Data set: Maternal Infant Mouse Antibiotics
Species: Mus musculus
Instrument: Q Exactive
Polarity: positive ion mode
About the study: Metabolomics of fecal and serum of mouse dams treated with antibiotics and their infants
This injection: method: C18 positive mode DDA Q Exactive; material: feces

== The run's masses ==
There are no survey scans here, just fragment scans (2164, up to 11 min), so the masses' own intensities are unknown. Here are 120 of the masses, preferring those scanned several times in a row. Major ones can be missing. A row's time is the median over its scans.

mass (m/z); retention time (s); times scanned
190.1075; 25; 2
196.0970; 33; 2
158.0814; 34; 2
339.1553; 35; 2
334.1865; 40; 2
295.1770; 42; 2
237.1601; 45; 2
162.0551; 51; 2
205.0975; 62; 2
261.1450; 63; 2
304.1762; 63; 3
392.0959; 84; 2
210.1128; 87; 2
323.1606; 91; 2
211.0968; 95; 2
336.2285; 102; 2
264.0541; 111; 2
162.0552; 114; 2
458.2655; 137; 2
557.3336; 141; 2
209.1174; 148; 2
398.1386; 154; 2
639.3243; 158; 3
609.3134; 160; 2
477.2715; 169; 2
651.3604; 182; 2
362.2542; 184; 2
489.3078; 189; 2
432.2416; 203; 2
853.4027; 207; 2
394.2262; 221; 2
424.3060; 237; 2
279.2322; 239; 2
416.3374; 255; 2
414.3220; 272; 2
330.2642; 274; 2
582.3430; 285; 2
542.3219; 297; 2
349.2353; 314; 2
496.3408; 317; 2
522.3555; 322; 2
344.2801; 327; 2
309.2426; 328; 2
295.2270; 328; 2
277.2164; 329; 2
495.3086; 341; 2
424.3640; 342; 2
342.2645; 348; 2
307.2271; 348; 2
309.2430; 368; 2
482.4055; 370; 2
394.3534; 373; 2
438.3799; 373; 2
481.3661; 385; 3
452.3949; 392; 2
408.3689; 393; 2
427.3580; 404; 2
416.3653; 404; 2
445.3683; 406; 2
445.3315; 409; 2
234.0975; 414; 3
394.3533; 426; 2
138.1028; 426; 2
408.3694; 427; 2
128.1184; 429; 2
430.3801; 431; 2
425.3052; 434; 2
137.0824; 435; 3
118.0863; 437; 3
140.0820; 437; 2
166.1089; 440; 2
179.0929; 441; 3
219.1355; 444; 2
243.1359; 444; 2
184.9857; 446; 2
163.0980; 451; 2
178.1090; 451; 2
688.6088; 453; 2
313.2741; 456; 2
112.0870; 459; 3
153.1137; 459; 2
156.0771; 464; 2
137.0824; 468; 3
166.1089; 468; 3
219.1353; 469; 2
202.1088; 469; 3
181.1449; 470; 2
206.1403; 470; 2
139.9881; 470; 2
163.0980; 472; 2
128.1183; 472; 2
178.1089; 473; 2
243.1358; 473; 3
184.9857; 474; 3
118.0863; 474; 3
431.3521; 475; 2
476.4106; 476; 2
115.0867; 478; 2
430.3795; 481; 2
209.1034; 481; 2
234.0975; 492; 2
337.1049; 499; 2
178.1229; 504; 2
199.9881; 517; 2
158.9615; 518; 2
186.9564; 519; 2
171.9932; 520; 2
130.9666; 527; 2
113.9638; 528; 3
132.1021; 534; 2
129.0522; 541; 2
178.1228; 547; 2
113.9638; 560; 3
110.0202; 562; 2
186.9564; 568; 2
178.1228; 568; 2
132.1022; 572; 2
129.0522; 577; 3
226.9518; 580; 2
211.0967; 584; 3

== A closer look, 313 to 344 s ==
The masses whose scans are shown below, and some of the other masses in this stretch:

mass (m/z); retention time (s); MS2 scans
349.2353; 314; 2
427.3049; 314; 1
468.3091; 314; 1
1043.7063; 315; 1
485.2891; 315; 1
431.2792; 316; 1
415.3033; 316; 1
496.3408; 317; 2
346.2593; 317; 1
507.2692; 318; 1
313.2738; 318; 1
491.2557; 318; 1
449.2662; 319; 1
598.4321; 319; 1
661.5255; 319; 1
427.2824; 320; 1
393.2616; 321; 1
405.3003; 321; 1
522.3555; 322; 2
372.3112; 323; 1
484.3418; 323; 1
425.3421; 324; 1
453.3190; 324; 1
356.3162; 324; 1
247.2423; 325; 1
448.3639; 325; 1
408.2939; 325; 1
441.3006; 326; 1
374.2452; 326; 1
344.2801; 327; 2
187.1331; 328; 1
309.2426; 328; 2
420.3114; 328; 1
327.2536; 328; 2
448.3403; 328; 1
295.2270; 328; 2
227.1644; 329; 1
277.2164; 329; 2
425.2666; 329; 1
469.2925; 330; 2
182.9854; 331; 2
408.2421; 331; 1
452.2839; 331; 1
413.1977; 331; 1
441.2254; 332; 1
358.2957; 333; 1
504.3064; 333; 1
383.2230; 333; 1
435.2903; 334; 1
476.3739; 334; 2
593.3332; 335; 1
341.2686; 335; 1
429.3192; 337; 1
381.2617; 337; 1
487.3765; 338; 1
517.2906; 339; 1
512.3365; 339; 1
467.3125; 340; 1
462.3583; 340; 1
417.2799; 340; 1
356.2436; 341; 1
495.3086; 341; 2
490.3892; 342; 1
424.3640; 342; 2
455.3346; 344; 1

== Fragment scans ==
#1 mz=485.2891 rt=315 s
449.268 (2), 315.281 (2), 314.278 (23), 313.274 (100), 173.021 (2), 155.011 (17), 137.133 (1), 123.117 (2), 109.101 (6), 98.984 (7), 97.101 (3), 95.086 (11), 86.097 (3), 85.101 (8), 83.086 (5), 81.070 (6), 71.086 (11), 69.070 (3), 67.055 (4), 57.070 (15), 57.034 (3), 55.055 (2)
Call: [M+H]+ of C22H45O9P. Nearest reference: LPG 16:0; the fit is partial. (lysophosphatidylglycerol).
Annotated peaks: m/z 109.101 C8H13+; m/z 155.011 C3H8O5P+; m/z 173.021 C3H10O6P+; m/z 313.274 C19H37O3+; m/z 449.268 C22H42O7P+ loss of 2 H2O

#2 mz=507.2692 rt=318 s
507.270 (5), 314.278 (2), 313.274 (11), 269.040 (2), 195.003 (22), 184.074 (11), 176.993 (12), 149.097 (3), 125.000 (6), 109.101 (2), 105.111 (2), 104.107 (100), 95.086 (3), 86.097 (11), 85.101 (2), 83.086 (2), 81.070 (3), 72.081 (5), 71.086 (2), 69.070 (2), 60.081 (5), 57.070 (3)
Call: Comes out with scan 1, and the two masses fit one molecule, C22H45O9P, as [M+H]+ there and [M+Na]+ here. From this scan alone: Fragments with one fitting formula: 104.107 C5H14NO+, 86.097 C5H12N+, 72.081 C4H10N+.

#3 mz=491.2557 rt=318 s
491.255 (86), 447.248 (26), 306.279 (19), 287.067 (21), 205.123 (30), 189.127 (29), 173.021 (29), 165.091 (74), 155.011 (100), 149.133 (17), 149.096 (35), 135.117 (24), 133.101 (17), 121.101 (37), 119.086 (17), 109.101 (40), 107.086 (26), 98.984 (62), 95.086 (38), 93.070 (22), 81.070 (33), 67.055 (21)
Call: Likely formula C24H40N2O5S ([M+Na]+, ion C24H40N2NaO5S+). Another ion of the same compound would help confirm this.
Annotated peaks: m/z 67.055 C5H7+; m/z 81.070 C6H9+; m/z 93.070 C7H9+; m/z 95.086 C7H11+; m/z 107.086 C8H11+; m/z 109.101 C8H13+; m/z 119.086 C9H11+; m/z 133.101 C10H13+; m/z 135.117 C10H15+; m/z 149.096 C10H13O+; m/z 149.133 C11H17+; m/z 165.091 C10H13O2+; m/z 173.021 C8H6NaO3+; m/z 189.127 C13H17O+; m/z 205.123 C13H17O2+; m/z 287.067 C9H16N2NaO5S+; m/z 306.279 C20H36NO+; m/z 491.255 precursor

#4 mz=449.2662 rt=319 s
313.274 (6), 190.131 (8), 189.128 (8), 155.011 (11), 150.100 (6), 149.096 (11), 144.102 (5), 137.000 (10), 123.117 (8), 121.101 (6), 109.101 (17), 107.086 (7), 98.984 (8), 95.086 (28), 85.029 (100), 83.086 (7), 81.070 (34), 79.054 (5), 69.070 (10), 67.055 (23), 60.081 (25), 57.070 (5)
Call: Tentative composition C22H42O7P+. Another ion of the same compound would help confirm this.
Annotated peaks: m/z 57.070 C4H9+; m/z 67.055 C5H7+; m/z 69.070 C5H9+; m/z 79.054 C6H7+; m/z 81.070 C6H9+; m/z 83.086 C6H11+; m/z 85.029 C4H5O2+; m/z 95.086 C7H11+; m/z 98.984 H4O4P+; m/z 107.086 C8H11+; m/z 109.101 C8H13+; m/z 123.117 C9H15+; m/z 137.000 C3H6O4P+; m/z 149.096 C10H13O+; m/z 155.011 C3H8O5P+; m/z 189.128 C13H17O+; m/z 313.274 C19H37O3+

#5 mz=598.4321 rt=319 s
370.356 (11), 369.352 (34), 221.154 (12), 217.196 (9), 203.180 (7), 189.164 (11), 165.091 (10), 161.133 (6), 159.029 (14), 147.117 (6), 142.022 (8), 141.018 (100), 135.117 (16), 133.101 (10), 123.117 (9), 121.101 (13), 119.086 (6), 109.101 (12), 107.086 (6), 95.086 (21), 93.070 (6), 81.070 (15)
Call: Tentative composition C33H60NO8+.
Annotated peaks: m/z 81.070 C6H9+; m/z 93.070 C7H9+; m/z 95.086 C7H11+; m/z 107.086 C8H11+; m/z 109.101 C8H13+; m/z 119.086 C9H11+; m/z 123.117 C9H15+; m/z 133.101 C10H13+; m/z 135.117 C10H15+; m/z 141.018 C6H5O4+; m/z 147.117 C11H15+; m/z 159.029 C6H7O5+; m/z 161.133 C12H17+; m/z 165.091 C10H13O2+; m/z 189.164 C14H21+; m/z 203.180 C15H23+; m/z 217.196 C16H25+; m/z 221.154 C14H21O2+; m/z 369.352 C27H45+

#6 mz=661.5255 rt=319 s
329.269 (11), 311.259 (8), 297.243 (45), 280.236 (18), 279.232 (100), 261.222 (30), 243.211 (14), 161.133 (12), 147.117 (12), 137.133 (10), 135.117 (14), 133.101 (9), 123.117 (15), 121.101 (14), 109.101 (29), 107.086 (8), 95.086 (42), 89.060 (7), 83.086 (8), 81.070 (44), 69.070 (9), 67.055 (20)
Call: Tentative composition C37H73O9+. Another ion of the same compound would help confirm this.
Annotated peaks: m/z 67.055 C5H7+; m/z 69.070 C5H9+; m/z 81.070 C6H9+; m/z 83.086 C6H11+; m/z 95.086 C7H11+; m/z 107.086 C8H11+; m/z 109.101 C8H13+; m/z 123.117 C9H15+; m/z 133.101 C10H13+; m/z 135.117 C10H15+; m/z 137.133 C10H17+; m/z 147.117 C11H15+; m/z 161.133 C12H17+; m/z 243.211 C18H27+; m/z 261.222 C18H29O+; m/z 279.232 C18H31O2+; m/z 297.243 C18H33O3+; m/z 311.259 C19H35O3+; m/z 329.269 C19H37O4+

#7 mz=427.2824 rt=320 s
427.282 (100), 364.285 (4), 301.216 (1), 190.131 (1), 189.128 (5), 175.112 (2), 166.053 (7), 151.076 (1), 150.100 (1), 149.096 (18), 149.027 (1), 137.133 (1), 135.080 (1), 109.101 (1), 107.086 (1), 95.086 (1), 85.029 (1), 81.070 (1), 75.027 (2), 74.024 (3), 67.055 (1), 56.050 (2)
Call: Likely formula C25H40O4 ([M+Na]+, ion C25H40NaO4+). A better scan would help confirm this.
Annotated peaks: m/z 81.070 C6H9+; m/z 85.029 C4H5O2+; m/z 95.086 C7H11+; m/z 109.101 C8H13+; m/z 149.096 C10H13O+; m/z 151.076 C9H11O2+; m/z 175.112 C12H15O+; m/z 189.128 C13H17O+; m/z 301.216 C20H29O2+; m/z 427.282 precursor

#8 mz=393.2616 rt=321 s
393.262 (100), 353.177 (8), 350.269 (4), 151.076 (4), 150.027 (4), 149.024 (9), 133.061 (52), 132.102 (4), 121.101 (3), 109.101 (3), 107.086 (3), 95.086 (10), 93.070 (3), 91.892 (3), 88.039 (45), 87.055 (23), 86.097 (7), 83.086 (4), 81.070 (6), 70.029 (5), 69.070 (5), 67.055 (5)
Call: Fragments with one fitting formula: 151.076 C9H11O2+, 132.102 C6H14NO2+, 109.101 C8H13+, 107.086 C8H11+, 95.086 C7H11+, 93.070 C7H9+, 88.039 C3H6NO2+, 87.055 C3H7N2O+, 86.097 C5H12N+, 83.086 C6H11+, 81.070 C6H9+, 70.029 C3H4NO+, 69.070 C5H9+, 67.055 C5H7+. Ranked ion formulas (unconfirmed): C19H33N6O3+ 0.21.

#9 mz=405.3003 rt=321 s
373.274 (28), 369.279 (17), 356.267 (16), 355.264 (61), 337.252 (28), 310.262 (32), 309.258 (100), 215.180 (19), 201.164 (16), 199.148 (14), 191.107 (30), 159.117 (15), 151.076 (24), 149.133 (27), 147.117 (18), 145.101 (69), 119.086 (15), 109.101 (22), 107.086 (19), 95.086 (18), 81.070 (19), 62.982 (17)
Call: Comes out with scan 7, and the two masses fit one molecule, C25H40O4, as [M+Na]+ there and [M+H]+ here. Level 3: C25H40O4 | [M+H]+ | methyl (3alpha)-3-hydroxy-12-oxocholan-24-oate or isomer | COC(=O)CCC(C)C1CCC2C3CCC4CC(O)CCC4(C)C3CC(=O)C12C. Compound class: Steroids and steroid derivatives.
Annotated peaks: m/z 81.070 C6H9+; m/z 95.086 C7H11+; m/z 107.086 C8H11+; m/z 109.101 C8H13+; m/z 119.086 C9H11+; m/z 145.101 C11H13+; m/z 147.117 C11H15+; m/z 149.133 C11H17+; m/z 159.117 C12H15+; m/z 199.148 C15H19+; m/z 201.164 C15H21+; m/z 215.180 C16H23+; m/z 309.258 C23H33+; m/z 337.252 C24H33O+; m/z 355.264 C24H35O2+; m/z 369.279 C25H37O2+ loss of 2 H2O; m/z 373.274 C24H37O3+ loss of CH4O

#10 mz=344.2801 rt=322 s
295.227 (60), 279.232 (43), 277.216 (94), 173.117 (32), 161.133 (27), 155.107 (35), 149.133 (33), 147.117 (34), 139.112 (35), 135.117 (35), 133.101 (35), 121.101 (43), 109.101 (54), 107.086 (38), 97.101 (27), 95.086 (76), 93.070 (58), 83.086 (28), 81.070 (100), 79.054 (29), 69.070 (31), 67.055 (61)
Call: The ion is C19H38NO4+. Class: Fatty Acyls.
Annotated peaks: m/z 67.055 C5H7+; m/z 69.070 C5H9+; m/z 79.054 C6H7+; m/z 81.070 C6H9+; m/z 83.086 C6H11+; m/z 93.070 C7H9+; m/z 95.086 C7H11+; m/z 97.101 C7H13+; m/z 107.086 C8H11+; m/z 109.101 C8H13+; m/z 133.101 C10H13+; m/z 135.117 C10H15+; m/z 139.112 C9H15O+; m/z 147.117 C11H15+; m/z 149.133 C11H17+; m/z 155.107 C9H15O2+; m/z 161.133 C12H17+; m/z 173.117 C9H17O3+; m/z 277.216 C18H29O2+; m/z 279.232 C18H31O2+; m/z 295.227 C18H31O3+

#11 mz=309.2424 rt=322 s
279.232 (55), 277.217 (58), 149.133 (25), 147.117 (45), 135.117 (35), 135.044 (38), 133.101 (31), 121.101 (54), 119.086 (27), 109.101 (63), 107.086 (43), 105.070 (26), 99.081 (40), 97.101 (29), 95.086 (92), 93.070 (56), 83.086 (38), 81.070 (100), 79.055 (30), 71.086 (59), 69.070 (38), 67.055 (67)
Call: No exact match. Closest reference: FA 18:2;O ([M+H]+ 297.2424), shifted by +12.0000 (+C). That gives C19H32O3 ([M+H]+). The scaffold is a hypothesis.
Annotated peaks: m/z 67.055 C5H7+; m/z 69.070 C5H9+; m/z 71.086 C5H11+; m/z 79.055 C6H7+; m/z 81.070 C6H9+; m/z 83.086 C6H11+; m/z 93.070 C7H9+; m/z 95.086 C7H11+; m/z 97.101 C7H13+; m/z 99.081 C6H11O+; m/z 105.070 C8H9+; m/z 107.086 C8H11+; m/z 109.101 C8H13+; m/z 119.086 C9H11+; m/z 133.101 C10H13+; m/z 135.117 C10H15+; m/z 147.117 C11H15+; m/z 149.133 C11H17+; m/z 279.232 C18H31O2+ loss of CH2O

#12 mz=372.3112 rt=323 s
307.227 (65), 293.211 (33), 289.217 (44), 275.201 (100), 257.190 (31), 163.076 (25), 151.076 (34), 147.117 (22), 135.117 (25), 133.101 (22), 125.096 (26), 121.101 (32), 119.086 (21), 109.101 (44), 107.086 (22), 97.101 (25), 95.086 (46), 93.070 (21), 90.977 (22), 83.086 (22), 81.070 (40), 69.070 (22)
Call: Likely formula C21H38O4 ([M+NH4]+, ion C21H42NO4+). A better scan would help confirm this.
Annotated peaks: m/z 69.070 C5H9+; m/z 81.070 C6H9+; m/z 83.086 C6H11+; m/z 93.070 C7H9+; m/z 95.086 C7H11+; m/z 97.101 C7H13+; m/z 107.086 C8H11+; m/z 109.101 C8H13+; m/z 119.086 C9H11+; m/z 125.096 C8H13O+; m/z 133.101 C10H13+; m/z 135.117 C10H15+; m/z 147.117 C11H15+; m/z 151.076 C9H11O2+; m/z 163.076 C10H11O2+

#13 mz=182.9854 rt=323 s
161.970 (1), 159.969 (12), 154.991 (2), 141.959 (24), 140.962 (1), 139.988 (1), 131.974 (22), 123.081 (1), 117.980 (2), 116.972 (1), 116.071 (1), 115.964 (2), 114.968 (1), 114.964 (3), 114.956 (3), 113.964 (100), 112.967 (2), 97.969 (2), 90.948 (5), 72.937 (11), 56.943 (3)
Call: Likely inorganic or metal-containing ion.

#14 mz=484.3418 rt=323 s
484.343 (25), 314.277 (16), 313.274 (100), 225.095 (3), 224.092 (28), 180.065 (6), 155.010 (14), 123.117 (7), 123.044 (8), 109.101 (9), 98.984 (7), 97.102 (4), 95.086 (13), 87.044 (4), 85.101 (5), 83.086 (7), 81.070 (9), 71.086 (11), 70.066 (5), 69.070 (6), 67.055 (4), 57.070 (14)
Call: Fragments with one fitting formula: 123.117 C9H15+, 123.044 C7H7O2+, 109.101 C8H13+, 95.086 C7H11+, 83.086 C6H11+, 81.070 C6H9+, 71.086 C5H11+, 70.066 C4H8N+, 69.070 C5H9+, 57.070 C4H9+. Ranked ion formulas (unconfirmed): C30H46NO4+ 0.29.

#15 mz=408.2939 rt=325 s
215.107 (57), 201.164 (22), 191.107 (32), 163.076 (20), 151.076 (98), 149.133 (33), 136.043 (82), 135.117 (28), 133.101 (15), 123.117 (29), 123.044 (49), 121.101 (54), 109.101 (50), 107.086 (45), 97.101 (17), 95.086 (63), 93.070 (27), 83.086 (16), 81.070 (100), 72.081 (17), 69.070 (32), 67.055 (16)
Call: Likely formula C24H41NO2S ([M+H]+, ion C24H42NO2S+). Class: Prenol lipids.
Annotated peaks: m/z 67.055 C5H7+; m/z 69.070 C5H9+; m/z 72.081 C4H10N+; m/z 81.070 C6H9+; m/z 83.086 C6H11+; m/z 93.070 C7H9+; m/z 95.086 C7H11+; m/z 97.101 C7H13+; m/z 107.086 C8H11+; m/z 109.101 C8H13+; m/z 123.044 C7H7O2+; m/z 123.117 C9H15+; m/z 133.101 C10H13+; m/z 135.117 C10H15+; m/z 136.043 C4H10NO2S+; m/z 149.133 C11H17+; m/z 151.076 C9H11O2+; m/z 163.076 C10H11O2+; m/z 191.107 C12H15O2+; m/z 201.164 C15H21+; m/z 215.107 C14H15O2+
Candidates for C24H41NO2S [M+H]+, with the chance of each: COC(=O)C(N)CSCC=C(C)CCC=C(C)CCC=C(C)CCC=C(C)C 0.37; COC(=O)C(CS)NCC=C(C)CCC=C(C)CCC=C(C)CCC=C(C)C 0.04; COC(=O)C(N)CSC(C=C(C)CCC=C(C)C)CC=C(C)CCC=C(C)C 0.03; none of these 0.56

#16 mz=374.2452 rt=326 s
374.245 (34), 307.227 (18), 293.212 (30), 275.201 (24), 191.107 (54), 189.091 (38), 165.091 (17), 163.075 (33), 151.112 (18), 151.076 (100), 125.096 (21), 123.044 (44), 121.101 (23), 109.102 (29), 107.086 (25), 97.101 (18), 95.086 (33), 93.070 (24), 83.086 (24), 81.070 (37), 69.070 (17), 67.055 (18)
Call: Fragments with one fitting formula: 165.091 C10H13O2+, 151.112 C10H15O+, 151.076 C9H11O2+, 125.096 C8H13O+, 123.044 C7H7O2+, 109.102 C8H13+, 107.086 C8H11+, 97.101 C7H13+, 95.086 C7H11+, 93.070 C7H9+, 83.086 C6H11+, 81.070 C6H9+, 69.070 C5H9+, 67.055 C5H7+. Ranked ion formulas (unconfirmed): C21H32N3O3+ 0.14; C19H37NO4P+ 0.08.

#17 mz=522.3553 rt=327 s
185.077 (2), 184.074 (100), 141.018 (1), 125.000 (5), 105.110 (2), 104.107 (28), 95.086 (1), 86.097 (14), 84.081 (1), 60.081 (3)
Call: Lipid: LPC 18:1 (C26H52NO7P, [M+H]+).
Annotated peaks: m/z 86.097 C5H12N+; m/z 104.107 C5H14NO+; m/z 125.000 C2H6O4P+; m/z 184.074 C5H15NO4P+

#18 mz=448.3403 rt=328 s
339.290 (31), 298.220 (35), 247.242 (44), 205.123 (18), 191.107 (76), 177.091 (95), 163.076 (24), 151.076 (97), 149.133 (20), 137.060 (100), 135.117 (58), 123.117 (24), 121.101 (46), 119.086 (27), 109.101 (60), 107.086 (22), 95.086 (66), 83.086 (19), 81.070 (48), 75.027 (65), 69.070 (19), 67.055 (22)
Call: The ion is C25H47NNaO4+. Class: Fatty Acyls. Another ion of the same compound would help confirm this.
Annotated peaks: m/z 67.055 C5H7+; m/z 69.070 C5H9+; m/z 81.070 C6H9+; m/z 83.086 C6H11+; m/z 95.086 C7H11+; m/z 107.086 C8H11+; m/z 109.101 C8H13+; m/z 119.086 C9H11+; m/z 123.117 C9H15+; m/z 135.117 C10H15+; m/z 137.060 C8H9O2+; m/z 149.133 C11H17+; m/z 151.076 C9H11O2+; m/z 163.076 C10H11O2+; m/z 177.091 C11H13O2+; m/z 191.107 C12H15O2+; m/z 205.123 C13H17O2+; m/z 247.242 C18H31+; m/z 339.290 C21H39O3+

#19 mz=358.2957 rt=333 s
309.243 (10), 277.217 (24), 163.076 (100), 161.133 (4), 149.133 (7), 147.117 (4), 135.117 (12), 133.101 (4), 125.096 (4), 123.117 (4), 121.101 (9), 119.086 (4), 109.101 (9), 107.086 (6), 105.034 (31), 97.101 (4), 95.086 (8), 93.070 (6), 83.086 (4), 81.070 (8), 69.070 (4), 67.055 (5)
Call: Tentative composition C20H40NO4+.
Annotated peaks: m/z 67.055 C5H7+; m/z 69.070 C5H9+; m/z 81.070 C6H9+; m/z 83.086 C6H11+; m/z 93.070 C7H9+; m/z 95.086 C7H11+; m/z 105.034 C7H5O+; m/z 107.086 C8H11+; m/z 109.101 C8H13+; m/z 123.117 C9H15+; m/z 125.096 C8H13O+; m/z 133.101 C10H13+; m/z 135.117 C10H15+; m/z 149.133 C11H17+; m/z 163.076 C10H11O2+; m/z 277.217 C18H29O2+; m/z 309.243 C19H33O3+

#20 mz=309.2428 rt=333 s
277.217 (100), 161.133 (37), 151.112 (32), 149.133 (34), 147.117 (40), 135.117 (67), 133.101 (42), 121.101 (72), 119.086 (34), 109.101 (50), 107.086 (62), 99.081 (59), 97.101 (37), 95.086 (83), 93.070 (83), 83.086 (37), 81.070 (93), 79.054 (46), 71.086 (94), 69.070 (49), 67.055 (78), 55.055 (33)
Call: The ion is C19H33O3+. Class: Fatty Acyls.
Annotated peaks: m/z 55.055 C4H7+; m/z 67.055 C5H7+; m/z 69.070 C5H9+; m/z 71.086 C5H11+; m/z 79.054 C6H7+; m/z 81.070 C6H9+; m/z 83.086 C6H11+; m/z 93.070 C7H9+; m/z 95.086 C7H11+; m/z 97.101 C7H13+; m/z 99.081 C6H11O+; m/z 107.086 C8H11+; m/z 109.101 C8H13+; m/z 119.086 C9H11+; m/z 133.101 C10H13+; m/z 135.117 C10H15+; m/z 147.117 C11H15+; m/z 149.133 C11H17+; m/z 151.112 C10H15O+; m/z 161.133 C12H17+; m/z 277.217 C18H29O2+ loss of CH4O

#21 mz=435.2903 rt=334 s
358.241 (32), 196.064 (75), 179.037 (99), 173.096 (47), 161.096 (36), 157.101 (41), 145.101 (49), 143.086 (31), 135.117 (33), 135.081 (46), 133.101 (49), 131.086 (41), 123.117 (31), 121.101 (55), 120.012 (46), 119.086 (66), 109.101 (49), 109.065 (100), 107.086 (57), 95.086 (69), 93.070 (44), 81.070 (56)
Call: The ion is C29H39O3+.
Annotated peaks: m/z 81.070 C6H9+; m/z 93.070 C7H9+; m/z 95.086 C7H11+; m/z 107.086 C8H11+; m/z 109.065 C7H9O+; m/z 109.101 C8H13+; m/z 119.086 C9H11+; m/z 123.117 C9H15+; m/z 131.086 C10H11+; m/z 133.101 C10H13+; m/z 135.081 C9H11O+; m/z 135.117 C10H15+; m/z 143.086 C11H11+; m/z 145.101 C11H13+; m/z 157.101 C12H13+; m/z 161.096 C11H13O+; m/z 173.096 C12H13O+

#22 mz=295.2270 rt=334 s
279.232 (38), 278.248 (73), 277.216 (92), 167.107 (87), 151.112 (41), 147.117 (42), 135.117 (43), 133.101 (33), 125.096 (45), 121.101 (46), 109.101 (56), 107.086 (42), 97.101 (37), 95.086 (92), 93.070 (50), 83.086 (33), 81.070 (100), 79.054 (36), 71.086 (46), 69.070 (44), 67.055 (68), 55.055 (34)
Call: The ion is C18H31O3+.
Annotated peaks: m/z 55.055 C4H7+; m/z 67.055 C5H7+; m/z 69.070 C5H9+; m/z 71.086 C5H11+; m/z 79.054 C6H7+; m/z 81.070 C6H9+; m/z 83.086 C6H11+; m/z 93.070 C7H9+; m/z 95.086 C7H11+; m/z 97.101 C7H13+; m/z 107.086 C8H11+; m/z 109.101 C8H13+; m/z 125.096 C8H13O+; m/z 133.101 C10H13+; m/z 135.117 C10H15+; m/z 147.117 C11H15+; m/z 151.112 C10H15O+; m/z 167.107 C10H15O2+; m/z 277.216 C18H29O2+ loss of H2O

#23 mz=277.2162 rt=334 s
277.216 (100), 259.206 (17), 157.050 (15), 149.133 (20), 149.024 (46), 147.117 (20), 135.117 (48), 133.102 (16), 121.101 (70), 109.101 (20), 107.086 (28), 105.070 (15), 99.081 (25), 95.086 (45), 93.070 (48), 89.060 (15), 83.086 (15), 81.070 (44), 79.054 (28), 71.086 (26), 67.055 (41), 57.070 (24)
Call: The ion is C18H29O2+. Class: Fatty Acyls.
Annotated peaks: m/z 57.070 C4H9+; m/z 67.055 C5H7+; m/z 71.086 C5H11+; m/z 79.054 C6H7+; m/z 81.070 C6H9+; m/z 83.086 C6H11+; m/z 93.070 C7H9+; m/z 95.086 C7H11+; m/z 99.081 C6H11O+; m/z 105.070 C8H9+; m/z 107.086 C8H11+; m/z 109.101 C8H13+; m/z 133.102 C10H13+; m/z 135.117 C10H15+; m/z 147.117 C11H15+; m/z 149.133 C11H17+; m/z 259.206 C18H27O+ loss of H2O; m/z 277.216 precursor

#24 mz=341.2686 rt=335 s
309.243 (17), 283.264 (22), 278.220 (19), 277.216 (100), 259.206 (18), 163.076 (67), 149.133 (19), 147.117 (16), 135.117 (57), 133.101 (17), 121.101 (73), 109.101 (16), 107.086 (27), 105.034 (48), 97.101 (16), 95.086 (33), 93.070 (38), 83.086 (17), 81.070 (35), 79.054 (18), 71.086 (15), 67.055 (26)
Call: Likely formula C20H36O4 ([M+H]+, ion C20H37O4+).
Annotated peaks: m/z 67.055 C5H7+; m/z 71.086 C5H11+; m/z 79.054 C6H7+; m/z 81.070 C6H9+; m/z 83.086 C6H11+; m/z 93.070 C7H9+; m/z 95.086 C7H11+; m/z 97.101 C7H13+; m/z 105.034 C7H5O+; m/z 107.086 C8H11+; m/z 109.101 C8H13+; m/z 133.101 C10H13+; m/z 135.117 C10H15+; m/z 147.117 C11H15+; m/z 149.133 C11H17+; m/z 163.076 C10H11O2+; m/z 259.206 C18H27O+; m/z 277.216 C18H29O2+; m/z 283.264 C18H35O2+ loss of C2H2O2; m/z 309.243 C19H33O3+ loss of CH4O
Candidates for C20H36O4 [M+H]+, with the chance of each: dimethyl (E)-octadec-9-enedioate, COC(=O)CCCCCCCC=CCCCCCCCC(=O)OC 0.43; none of these 0.57

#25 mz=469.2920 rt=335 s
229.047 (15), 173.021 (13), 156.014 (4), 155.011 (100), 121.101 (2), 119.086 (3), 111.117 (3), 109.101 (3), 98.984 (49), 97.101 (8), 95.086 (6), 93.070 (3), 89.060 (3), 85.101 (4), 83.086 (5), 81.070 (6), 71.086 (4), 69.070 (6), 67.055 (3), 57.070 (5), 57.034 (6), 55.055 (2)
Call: [M+H]+ of LPG O-16:1, C22H45O8P.
Annotated peaks: m/z 57.034 C3H5O+; m/z 57.070 C4H9+; m/z 69.070 C5H9+; m/z 71.086 C5H11+; m/z 81.070 C6H9+; m/z 83.086 C6H11+; m/z 95.086 C7H11+; m/z 97.101 C7H13+; m/z 98.984 H4O4P+; m/z 155.011 C3H8O5P+; m/z 173.021 C3H10O6P+; m/z 229.047 C6H14O7P+

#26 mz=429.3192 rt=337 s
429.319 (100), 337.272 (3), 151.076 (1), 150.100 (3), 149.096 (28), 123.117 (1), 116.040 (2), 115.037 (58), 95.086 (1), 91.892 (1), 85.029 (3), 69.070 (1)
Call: Likely formula C22H46O6 ([M+Na]+, ion C22H46NaO6+).
Annotated peaks: m/z 85.029 C4H5O2+; m/z 115.037 C3H8NaO3+; m/z 149.096 C10H13O+; m/z 337.272 C19H38NaO3+ loss of C3H8O3; m/z 429.319 precursor

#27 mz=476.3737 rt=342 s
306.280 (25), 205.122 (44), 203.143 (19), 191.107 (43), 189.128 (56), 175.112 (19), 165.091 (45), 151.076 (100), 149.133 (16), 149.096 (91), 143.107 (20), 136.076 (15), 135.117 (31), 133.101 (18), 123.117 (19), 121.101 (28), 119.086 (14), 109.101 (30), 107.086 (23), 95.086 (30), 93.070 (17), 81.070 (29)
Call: The ion is C29H50NO4+. Class: Prenol lipids.
Annotated peaks: m/z 81.070 C6H9+; m/z 93.070 C7H9+; m/z 95.086 C7H11+; m/z 107.086 C8H11+; m/z 109.101 C8H13+; m/z 119.086 C9H11+; m/z 123.117 C9H15+; m/z 133.101 C10H13+; m/z 135.117 C10H15+; m/z 143.107 C8H15O2+; m/z 149.096 C10H13O+; m/z 149.133 C11H17+; m/z 151.076 C9H11O2+; m/z 165.091 C10H13O2+; m/z 175.112 C12H15O+; m/z 189.128 C13H17O+; m/z 191.107 C12H15O2+; m/z 203.143 C14H19O+; m/z 205.122 C13H17O2+; m/z 306.280 C20H36NO+

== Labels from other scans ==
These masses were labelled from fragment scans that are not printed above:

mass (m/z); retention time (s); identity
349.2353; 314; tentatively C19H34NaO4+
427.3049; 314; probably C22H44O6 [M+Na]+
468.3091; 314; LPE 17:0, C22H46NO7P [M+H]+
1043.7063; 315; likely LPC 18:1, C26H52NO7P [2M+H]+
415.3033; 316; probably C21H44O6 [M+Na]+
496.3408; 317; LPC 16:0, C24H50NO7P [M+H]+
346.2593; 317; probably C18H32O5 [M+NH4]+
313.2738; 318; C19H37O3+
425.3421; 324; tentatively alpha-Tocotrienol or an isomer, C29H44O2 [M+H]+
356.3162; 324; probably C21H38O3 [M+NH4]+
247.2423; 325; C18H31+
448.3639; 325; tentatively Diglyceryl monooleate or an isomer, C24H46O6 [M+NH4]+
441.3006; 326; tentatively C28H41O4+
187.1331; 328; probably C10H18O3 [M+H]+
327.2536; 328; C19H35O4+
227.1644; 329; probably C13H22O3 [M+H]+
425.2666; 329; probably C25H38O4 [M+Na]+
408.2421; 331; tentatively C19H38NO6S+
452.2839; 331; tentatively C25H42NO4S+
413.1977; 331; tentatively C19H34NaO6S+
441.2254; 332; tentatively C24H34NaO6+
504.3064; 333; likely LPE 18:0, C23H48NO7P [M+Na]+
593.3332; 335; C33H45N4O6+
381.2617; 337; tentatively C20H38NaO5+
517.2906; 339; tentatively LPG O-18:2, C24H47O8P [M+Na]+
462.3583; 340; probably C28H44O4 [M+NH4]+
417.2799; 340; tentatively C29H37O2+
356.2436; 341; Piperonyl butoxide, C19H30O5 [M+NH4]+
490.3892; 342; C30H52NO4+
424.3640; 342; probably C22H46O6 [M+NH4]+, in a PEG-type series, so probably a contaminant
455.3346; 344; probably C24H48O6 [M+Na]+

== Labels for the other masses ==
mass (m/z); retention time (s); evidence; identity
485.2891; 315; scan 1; tentatively LPG 16:0 or an isomer, C22H45O9P [M+H]+
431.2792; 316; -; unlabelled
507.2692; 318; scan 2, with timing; probably [M+Na]+ of the molecule that gives 485.2891 (tentatively LPG 16:0 or an isomer)
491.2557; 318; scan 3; probably C24H40N2O5S [M+Na]+
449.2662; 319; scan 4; tentatively C22H42O7P+
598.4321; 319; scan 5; tentatively C33H60NO8+
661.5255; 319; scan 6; tentatively C37H73O9+
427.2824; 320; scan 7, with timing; probably [M+Na]+ of the molecule that gives 405.3003 (C25H40O4)
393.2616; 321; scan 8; unlabelled
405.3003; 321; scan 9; tentatively methyl (3alpha)-3-hydroxy-12-oxocholan-24-oate or an isomer, C25H40O4 [M+H]+
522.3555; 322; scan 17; LPC 18:1, C26H52NO7P [M+H]+
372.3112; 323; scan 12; probably C21H38O4 [M+NH4]+
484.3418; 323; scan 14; unlabelled
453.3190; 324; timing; probably [M+Na]+ of the molecule that gives 448.3639 (tentatively Diglyceryl monooleate or an isomer)
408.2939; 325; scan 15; probably C24H41NO2S [M+H]+
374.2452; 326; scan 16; unlabelled
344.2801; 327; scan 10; C19H38NO4+
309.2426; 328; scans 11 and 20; probably C19H32O3 [M+H]+
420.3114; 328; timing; probably [M+NH4]+ of the molecule that gives 425.2666 (C25H38O4)
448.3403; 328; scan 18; probably C25H47NNaO4+
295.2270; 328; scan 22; C18H31O3+
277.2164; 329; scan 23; C18H29O2+
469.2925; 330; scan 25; LPG O-16:1, C22H45O8P [M+H]+
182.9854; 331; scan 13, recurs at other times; probably an inorganic or metal-containing ion (perhaps background, or a peak's tail)
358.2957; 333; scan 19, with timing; probably [M+NH4]+ of the molecule that gives 341.2686 (C20H36O4)
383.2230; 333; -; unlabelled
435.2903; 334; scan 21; C29H39O3+
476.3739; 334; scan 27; C29H50NO4+
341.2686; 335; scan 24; probably C20H36O4 [M+H]+
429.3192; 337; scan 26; probably C22H46O6 [M+Na]+
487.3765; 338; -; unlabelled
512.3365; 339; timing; probably [M+NH4]+ of the molecule that gives 517.2906 (tentatively LPG O-18:2)
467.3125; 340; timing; probably [M+Na]+ of the molecule that gives 462.3583 (C28H44O4)
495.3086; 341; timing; probably [M+H]+ of the molecule that gives 517.2906 (tentatively LPG O-18:2)

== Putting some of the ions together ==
- At 315 s, 2 masses probably come from one molecule, tentatively LPG 16:0 or an isomer (C22H45O9P): 485.2891 [M+H]+ and 507.2692 [M+Na]+.
- At 321 s, 2 masses probably come from one molecule, tentatively methyl (3alpha)-3-hydroxy-12-oxocholan-24-oate or an isomer (C25H40O4): 405.3003 [M+H]+ and 427.2824 [M+Na]+.
- At 325 s, 2 masses probably come from one molecule, tentatively Diglyceryl monooleate or an isomer (C24H46O6): 448.3639 [M+NH4]+ and 453.3190 [M+Na]+.
- At 329 s, 2 masses probably come from one molecule, C25H38O4: 425.2666 [M+Na]+ and 420.3114 [M+NH4]+.
- At 335 s, 2 masses probably come from one molecule, C20H36O4: 341.2686 [M+H]+ and 358.2957 [M+NH4]+.
- At 339 s, 3 masses probably come from one molecule, tentatively LPG O-18:2 (C24H47O8P): 517.2906 [M+Na]+, 495.3086 [M+H]+ and 512.3365 [M+NH4]+.
- At 340 s, 2 masses probably come from one molecule, C28H44O4: 462.3583 [M+NH4]+ and 467.3125 [M+Na]+.